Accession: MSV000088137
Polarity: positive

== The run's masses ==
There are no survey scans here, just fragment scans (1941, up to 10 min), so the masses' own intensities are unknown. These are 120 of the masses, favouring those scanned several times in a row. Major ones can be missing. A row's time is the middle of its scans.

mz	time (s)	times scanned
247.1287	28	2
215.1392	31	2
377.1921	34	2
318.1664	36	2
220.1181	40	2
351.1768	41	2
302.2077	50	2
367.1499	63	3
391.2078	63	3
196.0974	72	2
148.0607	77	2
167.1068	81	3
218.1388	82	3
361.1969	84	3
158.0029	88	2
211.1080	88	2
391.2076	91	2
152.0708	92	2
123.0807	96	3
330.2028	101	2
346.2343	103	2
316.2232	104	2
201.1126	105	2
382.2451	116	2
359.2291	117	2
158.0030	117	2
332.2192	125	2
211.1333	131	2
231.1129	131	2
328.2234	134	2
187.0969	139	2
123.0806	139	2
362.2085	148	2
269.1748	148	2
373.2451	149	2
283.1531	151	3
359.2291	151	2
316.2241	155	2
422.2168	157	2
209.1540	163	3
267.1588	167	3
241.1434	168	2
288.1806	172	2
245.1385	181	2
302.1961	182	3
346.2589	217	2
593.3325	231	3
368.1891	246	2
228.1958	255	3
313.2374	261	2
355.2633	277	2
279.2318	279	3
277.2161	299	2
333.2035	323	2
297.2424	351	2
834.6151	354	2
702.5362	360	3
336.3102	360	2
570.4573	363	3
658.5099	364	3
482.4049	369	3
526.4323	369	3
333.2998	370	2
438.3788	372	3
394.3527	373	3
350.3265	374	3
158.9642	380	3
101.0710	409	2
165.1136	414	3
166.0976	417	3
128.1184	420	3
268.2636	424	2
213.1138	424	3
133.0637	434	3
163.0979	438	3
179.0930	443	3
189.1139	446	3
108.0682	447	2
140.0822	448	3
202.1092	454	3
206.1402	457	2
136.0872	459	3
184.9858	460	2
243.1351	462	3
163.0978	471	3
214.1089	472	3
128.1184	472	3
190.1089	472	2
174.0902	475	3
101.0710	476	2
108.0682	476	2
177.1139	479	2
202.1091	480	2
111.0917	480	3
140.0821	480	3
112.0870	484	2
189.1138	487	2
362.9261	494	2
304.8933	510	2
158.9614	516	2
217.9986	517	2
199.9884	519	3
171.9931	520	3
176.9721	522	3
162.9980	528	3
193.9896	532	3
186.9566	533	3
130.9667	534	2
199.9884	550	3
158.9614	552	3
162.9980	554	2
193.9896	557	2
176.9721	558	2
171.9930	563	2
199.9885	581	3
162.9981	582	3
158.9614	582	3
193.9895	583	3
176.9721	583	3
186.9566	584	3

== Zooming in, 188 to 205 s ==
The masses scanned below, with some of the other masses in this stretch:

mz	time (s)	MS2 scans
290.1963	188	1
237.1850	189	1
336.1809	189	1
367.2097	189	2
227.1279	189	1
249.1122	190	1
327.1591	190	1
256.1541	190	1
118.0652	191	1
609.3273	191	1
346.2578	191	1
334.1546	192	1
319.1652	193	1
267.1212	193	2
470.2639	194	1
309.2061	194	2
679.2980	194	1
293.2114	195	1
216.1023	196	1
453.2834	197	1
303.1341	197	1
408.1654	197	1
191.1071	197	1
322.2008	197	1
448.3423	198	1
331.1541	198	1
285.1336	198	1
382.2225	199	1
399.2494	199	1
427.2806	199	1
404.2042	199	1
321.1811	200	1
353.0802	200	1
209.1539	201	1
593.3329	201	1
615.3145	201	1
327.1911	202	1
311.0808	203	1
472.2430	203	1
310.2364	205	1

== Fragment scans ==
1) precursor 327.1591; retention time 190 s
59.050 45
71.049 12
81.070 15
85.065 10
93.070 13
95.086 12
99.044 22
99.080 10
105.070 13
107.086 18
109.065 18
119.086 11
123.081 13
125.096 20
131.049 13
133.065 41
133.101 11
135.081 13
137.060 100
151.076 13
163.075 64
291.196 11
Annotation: The ion is C20H23O4+. Estimated probability 1.00.
Peaks:
- 163.075 C10H11O2+
- 151.076 C9H11O2+
- 137.060 C8H9O2+
- 135.081 C9H11O+
- 133.101 C10H13+
- 133.065 C9H9O+
- 131.049 C9H7O+
- 125.096 C8H13O+
- 123.081 C8H11O+
- 119.086 C9H11+
- 109.065 C7H9O+
- 107.086 C8H11+
- 105.070 C8H9+
- 99.080 C6H11O+
- 99.044 C5H7O2+
- 95.086 C7H11+
- 93.070 C7H9+
- 85.065 C5H9O+
- 81.070 C6H9+
- 71.049 C4H7O+
- 59.050 C3H7O+

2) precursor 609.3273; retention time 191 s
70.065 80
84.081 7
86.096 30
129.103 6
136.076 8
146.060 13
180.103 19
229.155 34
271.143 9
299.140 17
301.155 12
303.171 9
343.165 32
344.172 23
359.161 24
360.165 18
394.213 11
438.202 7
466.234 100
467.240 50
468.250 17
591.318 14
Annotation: Ion C33H45N4O7+, likely [M+H]+ of C33H44N4O7; structure open. Estimated probability 0.91.
Peaks:
- 591.318 C33H43N4O6+ loss of H2O
- 468.250 C26H34N3O5+
- 466.234 C26H32N3O5+
- 438.202 C24H28N3O5+
- 394.213 C23H28N3O3+
- 360.165 C14H24N4O7+•
- 359.161 C19H23N2O5+
- 344.172 C16H26NO7+
- 343.165 C19H23N2O4+
- 303.171 C17H23N2O3+
- 301.155 C17H21N2O3+
- 299.140 C17H19N2O3+
- 271.143 C16H19N2O2+
- 229.155 C11H21N2O3+
- 180.103 C10H14NO2+
- 146.060 C9H8NO+
- 136.076 C8H10NO+
- 129.103 C6H13N2O+
- 86.096 C5H12N+
- 84.081 C5H10N+
- 70.065 C4H8N+

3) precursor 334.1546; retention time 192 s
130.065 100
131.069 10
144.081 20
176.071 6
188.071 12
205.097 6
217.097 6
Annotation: [M+H]+ of C20H19N3O2; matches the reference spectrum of O=C(O)C(Cc1c[nH]c2ccccc12)NCc1c[nH]c2ccccc12.
Peaks:
- 217.097 C12H13N2O2+
- 205.097 C11H13N2O2+
- 188.071 C11H10NO2+ (piece *C(Cc1c[nH]c2ccccc12)C(=O)O)
- 144.081 C10H10N+
- 130.065 C9H8N+ indolylmethyl (quinolinium)

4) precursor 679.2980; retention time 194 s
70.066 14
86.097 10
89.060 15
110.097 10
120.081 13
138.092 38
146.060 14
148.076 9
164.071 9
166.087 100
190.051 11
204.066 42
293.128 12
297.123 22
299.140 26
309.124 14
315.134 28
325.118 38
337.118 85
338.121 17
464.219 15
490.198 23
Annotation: [M+H]+ of C35H42N4O10; a weak lead is Hv-NCC-1, COC(=O)C1C(=O)c2c([nH]c(Cc3[nH]c(C=O)c(C)c3CCO)c2C)C1c1[nH]c(CC2NC(=O)C(C(O)CO)=C2C)c(C)c1CCC(=O)O or something close to it. Estimated probability 0.52.
Candidates for C35H42N4O10 [M+H]+, with the chance of each:
- Hv-NCC-1, COC(=O)C1C(=O)c2c([nH]c(Cc3[nH]c(C=O)c(C)c3CCO)c2C)C1c1[nH]c(CC2NC(=O)C(C(O)CO)=C2C)c(C)c1CCC(=O)O 34%
- COC(=O)CCc1c(C2c3[nH]c(Cc4[nH]c(C=O)c(C)c4CCO)c(C)c3C(=O)C2C(=O)O)[nH]c(CC2NC(=O)C(C(O)CO)=C2C)c1C (in silico) 3%
- other 63%
Peaks:
- 490.198 C27H28N3O6+
- 464.219 C26H30N3O5+
- 337.118 C19H17N2O4+
- 325.118 C18H17N2O4+
- 315.134 C17H19N2O4+
- 309.124 C18H17N2O3+
- 299.140 C17H19N2O3+
- 297.123 C17H17N2O3+
- 293.128 C18H17N2O2+
- 204.066 C11H10NO3+
- 190.051 C10H8NO3+
- 166.087 C9H12NO2+
- 164.071 C9H10NO2+
- 148.076 C9H10NO+
- 146.060 C9H8NO+
- 138.092 C8H12NO+
- 120.081 C8H10N+
- 110.097 C7H12N+
- 86.097 C5H12N+
- 70.066 C4H8N+

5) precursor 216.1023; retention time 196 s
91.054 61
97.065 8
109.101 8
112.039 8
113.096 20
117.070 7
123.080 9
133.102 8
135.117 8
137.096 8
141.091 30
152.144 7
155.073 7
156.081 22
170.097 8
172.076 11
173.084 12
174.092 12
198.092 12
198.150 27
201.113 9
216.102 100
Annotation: The ion is C13H14NO2+. Estimated probability 0.99.
Peaks:
- 216.102 precursor
- 198.092 C13H12NO+ loss of H2O
- 174.092 C11H12NO+ loss of C2H2O
- 173.084 C11H11NO+•
- 172.076 C11H10NO+ loss of C2H4O
- 170.097 C12H12N+ loss of CH2O2
- 156.081 C11H10N+ loss of C2H4O2
- 155.073 C11H9N+•
- 133.102 C10H13+ loss of C3HNO2
- 123.080 C8H11O+ loss of C5H3NO
- 117.070 C9H9+ loss of C4H5NO2
- 112.039 C5H6NO2+
- 97.065 C6H9O+
- 91.054 C7H7+

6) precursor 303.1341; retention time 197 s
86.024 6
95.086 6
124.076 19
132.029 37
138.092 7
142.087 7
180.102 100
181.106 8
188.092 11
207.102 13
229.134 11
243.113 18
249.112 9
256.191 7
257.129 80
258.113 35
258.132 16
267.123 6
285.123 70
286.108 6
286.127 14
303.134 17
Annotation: Ion C16H19N2O4+, likely [M+H]+ of C16H18N2O4; structure open. Estimated probability 0.97.
Peaks:
- 303.134 precursor
- 286.108 C16H16NO4+ loss of NH3
- 285.123 C16H17N2O3+ loss of H2O
- 258.113 C15H16NO3+ loss of CH3NO
- 257.129 C15H17N2O2+ loss of CH2O2
- 249.112 C14H17O4+ loss of C2H2N2
- 243.113 C14H15N2O2+ loss of C2H4O2
- 229.134 C14H17N2O+ loss of C2H2O3
- 207.102 C12H15O3+ loss of C4H4N2O
- 188.092 C8H14NO4+
- 180.102 C10H14NO2+
- 142.087 C7H12NO2+
- 138.092 C8H12NO+
- 132.029 C4H6NO4+
- 124.076 C7H10NO+
- 95.086 C7H11+
- 86.024 C3H4NO2+

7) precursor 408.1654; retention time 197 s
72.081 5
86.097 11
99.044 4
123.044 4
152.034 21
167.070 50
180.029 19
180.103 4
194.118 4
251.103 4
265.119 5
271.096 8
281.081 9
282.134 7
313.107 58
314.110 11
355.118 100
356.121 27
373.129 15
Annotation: The ion is C20H26NO8+. Estimated probability 0.99.
Peaks:
- 373.129 C20H21O7+ loss of H2O + NH3
- 355.118 C20H19O6+ loss of 2 H2O + NH3
- 313.107 C18H17O5+
- 282.134 C14H20NO5+
- 281.081 C17H13O4+
- 271.096 C16H15O4+
- 194.118 C11H16NO2+
- 180.103 C10H14NO2+
- 180.029 C8H6NO4+
- 167.070 C9H11O3+
- 152.034 C7H6NO3+
- 123.044 C7H7O2+
- 99.044 C5H7O2+

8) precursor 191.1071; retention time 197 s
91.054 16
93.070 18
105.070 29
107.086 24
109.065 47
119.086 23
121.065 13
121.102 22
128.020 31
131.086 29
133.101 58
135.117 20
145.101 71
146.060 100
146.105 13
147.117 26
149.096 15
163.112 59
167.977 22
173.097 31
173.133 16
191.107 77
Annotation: The ion is C12H15O2+. Estimated probability 0.99.
Peaks:
- 191.107 precursor
- 173.097 C12H13O+ loss of H2O
- 163.112 C11H15O+ loss of CO
- 149.096 C10H13O+ loss of C2H2O
- 147.117 C11H15+ loss of CO2
- 145.101 C11H13+ loss of CH2O2
- 135.117 C10H15+ loss of C2O2
- 133.101 C10H13+ loss of C2H2O2
- 131.086 C10H11+ loss of C2H4O2
- 121.102 C9H13+ loss of C3H2O2
- 121.065 C8H9O+ loss of C4H6O
- 119.086 C9H11+ loss of C3H4O2
- 109.065 C7H9O+ loss of C5H6O
- 107.086 C8H11+ loss of C4H4O2
- 105.070 C8H9+ loss of C4H6O2
- 93.070 C7H9+ loss of C5H6O2
- 91.054 C7H7+

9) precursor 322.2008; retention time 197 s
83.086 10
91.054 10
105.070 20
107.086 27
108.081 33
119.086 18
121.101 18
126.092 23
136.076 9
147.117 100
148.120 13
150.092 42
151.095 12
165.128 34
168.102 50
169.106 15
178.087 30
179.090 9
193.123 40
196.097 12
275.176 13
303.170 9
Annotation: The ion is C18H28NO4+. Estimated probability 0.99.
Peaks:
- 196.097 C10H14NO3+
- 193.123 C12H17O2+
- 178.087 C10H12NO2+
- 168.102 C9H14NO2+
- 165.128 C11H17O+
- 150.092 C9H12NO+
- 147.117 C11H15+
- 136.076 C8H10NO+
- 126.092 C7H12NO+
- 121.101 C9H13+
- 119.086 C9H11+
- 108.081 C7H10N+
- 107.086 C8H11+
- 105.070 C8H9+
- 91.054 C7H7+
- 83.086 C6H11+

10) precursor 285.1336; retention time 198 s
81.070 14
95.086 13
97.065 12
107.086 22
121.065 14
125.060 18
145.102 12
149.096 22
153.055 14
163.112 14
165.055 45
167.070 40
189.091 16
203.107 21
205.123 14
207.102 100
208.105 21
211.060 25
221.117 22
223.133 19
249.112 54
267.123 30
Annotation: Ion C14H21O6+, likely [M+H]+ of C14H20O6; structure open. Estimated probability 0.95.
Candidates for C14H20O6 [M+H]+, with the chance of each:
- Cc1c(CCCC(C)O)oc(CCC(=O)O)c1C(=O)O 21%
- other 79%
Peaks:
- 267.123 C14H19O5+ loss of H2O
- 249.112 C14H17O4+ loss of 2 H2O
- 223.133 C13H19O3+ loss of CH2O3
- 221.117 C13H17O3+ loss of CH2O2 + H2O
- 211.060 C10H11O5+ loss of C4H10O
- 207.102 C12H15O3+ loss of C2H6O3
- 205.123 C13H17O2+ loss of CH4O4
- 203.107 C13H15O2+
- 189.091 C12H13O2+
- 167.070 C9H11O3+
- 165.055 C9H9O3+
- 163.112 C11H15O+
- 153.055 C8H9O3+
- 149.096 C10H13O+
- 145.102 C11H13+
- 125.060 C7H9O2+
- 121.065 C8H9O+
- 107.086 C8H11+
- 97.065 C6H9O+
- 95.086 C7H11+
- 81.070 C6H9+

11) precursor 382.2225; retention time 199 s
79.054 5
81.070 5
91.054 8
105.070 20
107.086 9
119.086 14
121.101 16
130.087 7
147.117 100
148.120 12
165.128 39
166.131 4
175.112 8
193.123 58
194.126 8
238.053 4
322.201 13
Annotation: Ion C20H32NO6+, likely [M+H]+ of C20H31NO6; structure open. Estimated probability 0.89.
Peaks:
- 322.201 C18H28NO4+ loss of C2H4O2
- 193.123 C12H17O2+
- 175.112 C12H15O+
- 165.128 C11H17O+
- 147.117 C11H15+
- 130.087 C6H12NO2+
- 121.101 C9H13+
- 119.086 C9H11+
- 107.086 C8H11+
- 105.070 C8H9+
- 91.054 C7H7+
- 81.070 C6H9+
- 79.054 C6H7+

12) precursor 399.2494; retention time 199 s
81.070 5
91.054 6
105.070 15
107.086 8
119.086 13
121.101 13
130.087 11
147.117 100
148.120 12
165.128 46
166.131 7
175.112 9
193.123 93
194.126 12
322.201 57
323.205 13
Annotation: Elutes with scan 11, and together they fit one molecule, C20H31NO6, as [M+H]+ there and [M+NH4]+ here. So this ion is probably C20H35N2O6+.
Peaks:
- 322.201 C18H28NO4+ loss of C2H7NO2
- 193.123 C12H17O2+
- 175.112 C12H15O+
- 165.128 C11H17O+
- 147.117 C11H15+
- 130.087 C6H12NO2+
- 121.101 C9H13+
- 119.086 C9H11+
- 107.086 C8H11+
- 105.070 C8H9+
- 91.054 C7H7+
- 81.070 C6H9+

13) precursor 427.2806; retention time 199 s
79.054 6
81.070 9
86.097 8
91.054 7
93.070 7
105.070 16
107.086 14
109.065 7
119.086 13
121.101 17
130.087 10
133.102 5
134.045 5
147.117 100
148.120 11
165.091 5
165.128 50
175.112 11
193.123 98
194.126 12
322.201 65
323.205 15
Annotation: Ion C22H39N2O6+, likely [M+NH4]+ of C22H35NO6; structure open. Estimated probability 0.80.
Peaks:
- 322.201 C18H28NO4+
- 193.123 C12H17O2+
- 175.112 C12H15O+
- 165.128 C11H17O+
- 165.091 C10H13O2+
- 147.117 C11H15+
- 134.045 C4H8NO4+
- 133.102 C10H13+
- 130.087 C6H12NO2+
- 121.101 C9H13+
- 119.086 C9H11+
- 109.065 C7H9O+
- 107.086 C8H11+
- 105.070 C8H9+
- 93.070 C7H9+
- 91.054 C7H7+
- 86.097 C5H12N+
- 81.070 C6H9+
- 79.054 C6H7+

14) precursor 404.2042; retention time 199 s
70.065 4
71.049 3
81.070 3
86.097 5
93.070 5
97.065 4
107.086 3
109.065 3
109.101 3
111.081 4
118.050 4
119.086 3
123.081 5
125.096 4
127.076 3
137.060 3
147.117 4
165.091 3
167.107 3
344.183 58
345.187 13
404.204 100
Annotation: Appears at about the same time as scan 11, and together they fit one molecule, C20H31NO6, as [M+H]+ there and [M+Na]+ here. That would make the ion C20H31NNaO6+.
Peaks:
- 404.204 precursor
- 344.183 C18H27NNaO4+ loss of C2H4O2
- 167.107 C10H15O2+
- 165.091 C10H13O2+
- 147.117 C11H15+
- 137.060 C8H9O2+
- 127.076 C7H11O2+
- 125.096 C8H13O+
- 123.081 C8H11O+
- 119.086 C9H11+
- 118.050 C4H8NO3+
- 111.081 C7H11O+
- 109.101 C8H13+
- 109.065 C7H9O+
- 107.086 C8H11+
- 97.065 C6H9O+
- 93.070 C7H9+
- 86.097 C5H12N+
- 81.070 C6H9+
- 71.049 C4H7O+
- 70.065 C4H8N+

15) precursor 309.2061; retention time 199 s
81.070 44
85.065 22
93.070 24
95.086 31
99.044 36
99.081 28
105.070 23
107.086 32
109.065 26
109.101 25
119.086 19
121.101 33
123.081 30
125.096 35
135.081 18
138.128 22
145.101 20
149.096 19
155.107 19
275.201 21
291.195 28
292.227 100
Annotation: The ion is C18H29O4+. Estimated probability 1.00.
Peaks:
- 291.195 C18H27O3+ loss of H2O
- 155.107 C9H15O2+
- 149.096 C10H13O+
- 145.101 C11H13+
- 135.081 C9H11O+
- 125.096 C8H13O+
- 123.081 C8H11O+
- 121.101 C9H13+
- 119.086 C9H11+
- 109.101 C8H13+
- 109.065 C7H9O+
- 107.086 C8H11+
- 105.070 C8H9+
- 99.081 C6H11O+
- 99.044 C5H7O2+
- 95.086 C7H11+
- 93.070 C7H9+
- 85.065 C5H9O+
- 81.070 C6H9+

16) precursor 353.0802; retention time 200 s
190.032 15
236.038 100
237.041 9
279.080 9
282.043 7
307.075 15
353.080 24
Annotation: Ion C15H17N2O6S+, likely [M+H]+ of C15H16N2O6S; structure open. Estimated probability 0.78.
Peaks:
- 353.080 precursor
- 307.075 C14H15N2O4S+ loss of CH2O2
- 282.043 C12H12NO5S+ loss of C3H5NO
- 279.080 C13H15N2O3S+ loss of C2H2O3
- 236.038 C11H10NO3S+
- 190.032 C10H8NOS+

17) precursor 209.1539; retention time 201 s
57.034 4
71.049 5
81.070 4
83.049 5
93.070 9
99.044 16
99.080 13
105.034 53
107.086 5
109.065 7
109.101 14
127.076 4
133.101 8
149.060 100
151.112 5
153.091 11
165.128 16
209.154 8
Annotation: Ion C13H21O2+, likely [M+H]+ of C13H20O2; structure open. Estimated probability 0.89.
Peaks:
- 209.154 precursor
- 165.128 C11H17O+ loss of C2H4O
- 153.091 C9H13O2+ loss of C4H8
- 151.112 C10H15O+ loss of C3H6O
- 133.101 C10H13+ loss of C3H8O2
- 127.076 C7H11O2+ loss of C6H10
- 109.101 C8H13+
- 109.065 C7H9O+
- 107.086 C8H11+
- 105.034 C7H5O+
- 99.080 C6H11O+
- 99.044 C5H7O2+
- 93.070 C7H9+
- 83.049 C5H7O+
- 81.070 C6H9+
- 71.049 C4H7O+
- 57.034 C3H5O+

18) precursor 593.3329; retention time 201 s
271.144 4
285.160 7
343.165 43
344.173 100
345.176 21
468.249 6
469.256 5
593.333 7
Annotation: Ion C33H45N4O6+, likely [M+H]+ of C33H44N4O6; structure open. Estimated probability 0.74.
Candidates for C33H44N4O6 [M+H]+, with the chance of each:
- CCC1=C(C)C(Cc2[nH]c(C=C3N=C(CC4NC(=O)C(C)C4CC)C(C)=C3CCC(=O)O)c(CCC(=O)O)c2C)NC1=O (in silico) 16%
- other 84%
Peaks:
- 593.333 precursor
- 468.249 C26H34N3O5+
- 344.173 C19H24N2O4+•
- 343.165 C19H23N2O4+
- 285.160 C17H21N2O2+
- 271.144 C16H19N2O2+

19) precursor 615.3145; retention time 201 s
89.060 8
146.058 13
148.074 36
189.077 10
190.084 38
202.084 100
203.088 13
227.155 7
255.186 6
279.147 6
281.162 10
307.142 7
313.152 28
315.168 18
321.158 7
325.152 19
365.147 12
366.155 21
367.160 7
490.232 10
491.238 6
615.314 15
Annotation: Comes out with scan 18, and together they fit one molecule, C33H44N4O6, as [M+H]+ there and [M+Na]+ here. [M+Na]+ of C33H44N4O6; best candidate, uncertain: Urobilinogen, CCC1=C(C)C(Cc2[nH]c(Cc3[nH]c(CC4NC(=O)C(C)=C4CC)c(C)c3CCC(=O)O)c(CCC(=O)O)c2C)NC1=O. Estimated probability 0.63.
Candidates for C33H44N4O6 [M+Na]+, with the chance of each:
- Urobilinogen, CCC1=C(C)C(Cc2[nH]c(Cc3[nH]c(CC4NC(=O)C(C)=C4CC)c(C)c3CCC(=O)O)c(CCC(=O)O)c2C)NC1=O 63%
- CCC1=C(C)C(Cc2[nH]c(Cc3[nH]c(CC4NC(=O)C(CC)=C4C)c(C)c3CCC(=O)O)c(CCC(=O)O)c2C)NC1=O 4%
- other 33%
Peaks:
- 615.314 precursor
- 490.232 C26H33N3NaO5+
- 321.158 C18H22N2NaO2+
- 281.162 C16H22N2NaO+
- 279.147 C16H20N2NaO+
- 255.186 C17H23N2+
- 227.155 C15H19N2+
- 202.084 C10H13NNaO2+
- 190.084 C9H13NNaO2+
- 148.074 C7H11NNaO+
- 146.058 C7H9NNaO+

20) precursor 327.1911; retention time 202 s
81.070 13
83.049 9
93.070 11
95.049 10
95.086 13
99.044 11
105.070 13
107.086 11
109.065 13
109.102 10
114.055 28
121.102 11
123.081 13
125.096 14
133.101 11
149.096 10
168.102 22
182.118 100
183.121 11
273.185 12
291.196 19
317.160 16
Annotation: Best ion formula, uncertain: C16H27N2O5+. Estimated probability 0.68.
Peaks:
- 182.118 C10H16NO2+
- 168.102 C9H14NO2+
- 149.096 C10H13O+
- 133.101 C10H13+
- 125.096 C8H13O+
- 123.081 C8H11O+
- 121.102 C9H13+
- 114.055 C5H8NO2+
- 109.102 C8H13+
- 109.065 C7H9O+
- 107.086 C8H11+
- 105.070 C8H9+
- 99.044 C5H7O2+
- 95.086 C7H11+
- 95.049 C6H7O+
- 93.070 C7H9+
- 83.049 C5H7O+
- 81.070 C6H9+

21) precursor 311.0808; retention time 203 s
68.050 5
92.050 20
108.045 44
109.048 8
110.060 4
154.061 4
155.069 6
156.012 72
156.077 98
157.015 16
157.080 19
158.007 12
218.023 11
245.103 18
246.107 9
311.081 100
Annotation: [M+H]+ of C12H14N4O4S, probably Sulfadimethoxine, COc1cc(NS(=O)(=O)c2ccc(N)cc2)nc(OC)n1. Estimated probability 0.79.
Candidates for C12H14N4O4S [M+H]+, with the chance of each:
- Sulfadimethoxine, COc1cc(NS(=O)(=O)c2ccc(N)cc2)nc(OC)n1 79%
- sulphamoprine, COc1cc(OC)nc(NS(=O)(=O)c2ccc(N)cc2)n1 9%
- Sulfadoxine, COc1ncnc(NS(=O)(=O)c2ccc(N)cc2)c1OC 5%
- other 7%
Peaks:
- 311.081 precursor
- 245.103 C12H13N4O2+ loss of H2O2S
- 218.023 C6H8N3O4S+ (piece *S(=O)(=O)Nc1cc(OC)nc(OC)n1)
- 156.077 C6H10N3O2+ (piece *Nc1cc(OC)nc(OC)n1)
- 156.012 C6H6NO2S+ (piece *S(=O)(=O)c1ccc(N)cc1)
- 154.061 C6H8N3O2+ (piece *Nc1cc(OC)nc(OC)n1)
- 110.060 C6H8NO+
- 108.045 C6H6NO+
- 92.050 C6H6N+ (piece *c1ccc(N)cc1)
- 68.050 C4H6N+

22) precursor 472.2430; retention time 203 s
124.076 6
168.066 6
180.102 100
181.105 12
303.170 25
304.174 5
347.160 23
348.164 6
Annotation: Low-mass fragments fit 168.066 C8H10NO3+, 124.076 C7H10NO+.

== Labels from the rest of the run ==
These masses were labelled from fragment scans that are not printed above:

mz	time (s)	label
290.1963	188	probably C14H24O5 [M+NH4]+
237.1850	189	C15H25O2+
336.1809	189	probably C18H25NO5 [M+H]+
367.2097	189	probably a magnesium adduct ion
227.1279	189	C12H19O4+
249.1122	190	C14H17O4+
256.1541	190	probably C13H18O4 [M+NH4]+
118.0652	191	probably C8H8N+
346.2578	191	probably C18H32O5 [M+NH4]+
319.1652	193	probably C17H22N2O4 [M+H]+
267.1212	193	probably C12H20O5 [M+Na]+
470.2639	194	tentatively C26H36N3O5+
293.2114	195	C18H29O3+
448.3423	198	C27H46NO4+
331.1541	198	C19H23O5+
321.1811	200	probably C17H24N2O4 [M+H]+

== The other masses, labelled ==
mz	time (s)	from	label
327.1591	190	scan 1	C20H23O4+
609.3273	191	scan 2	probably C33H44N4O7 [M+H]+
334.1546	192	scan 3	putatively O=C(O)C(Cc1c[nH]c2ccccc12)NCc1c[nH]c2ccccc12, C20H19N3O2 [M+H]+
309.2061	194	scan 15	C18H29O4+
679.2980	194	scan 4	tentatively Hv-NCC-1 or an isomer, C35H42N4O10 [M+H]+
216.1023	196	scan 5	C13H14NO2+
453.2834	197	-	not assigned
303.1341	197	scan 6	probably C16H18N2O4 [M+H]+
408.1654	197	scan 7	C20H26NO8+
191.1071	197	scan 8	C12H15O2+
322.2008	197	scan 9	C18H28NO4+
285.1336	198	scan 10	probably C14H20O6 [M+H]+
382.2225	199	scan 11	probably C20H31NO6 [M+H]+
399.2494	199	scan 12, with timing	probably [M+NH4]+ of the molecule that gives 382.2225 (C20H31NO6)
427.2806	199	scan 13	probably C22H35NO6 [M+NH4]+
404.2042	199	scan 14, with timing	probably [M+Na]+ of the molecule that gives 382.2225 (C20H31NO6)
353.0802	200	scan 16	probably C15H16N2O6S [M+H]+
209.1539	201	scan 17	probably C13H20O2 [M+H]+
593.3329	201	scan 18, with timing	probably [M+H]+ of the molecule that gives 615.3145 (tentatively Urobilinogen)
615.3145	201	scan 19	tentatively Urobilinogen, C33H44N4O6 [M+Na]+
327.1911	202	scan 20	tentatively C16H27N2O5+
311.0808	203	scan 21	likely Sulfadimethoxine, C12H14N4O4S [M+H]+, often an added standard
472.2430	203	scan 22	not assigned
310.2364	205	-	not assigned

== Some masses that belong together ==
- At 199 s, 3 masses probably come from one molecule, C20H31NO6: 382.2225 [M+H]+, 404.2042 [M+Na]+ and 399.2494 [M+NH4]+.
- At 201 s, 2 masses probably come from one molecule, tentatively Urobilinogen (C33H44N4O6): 615.3145 [M+Na]+ and 593.3329 [M+H]+.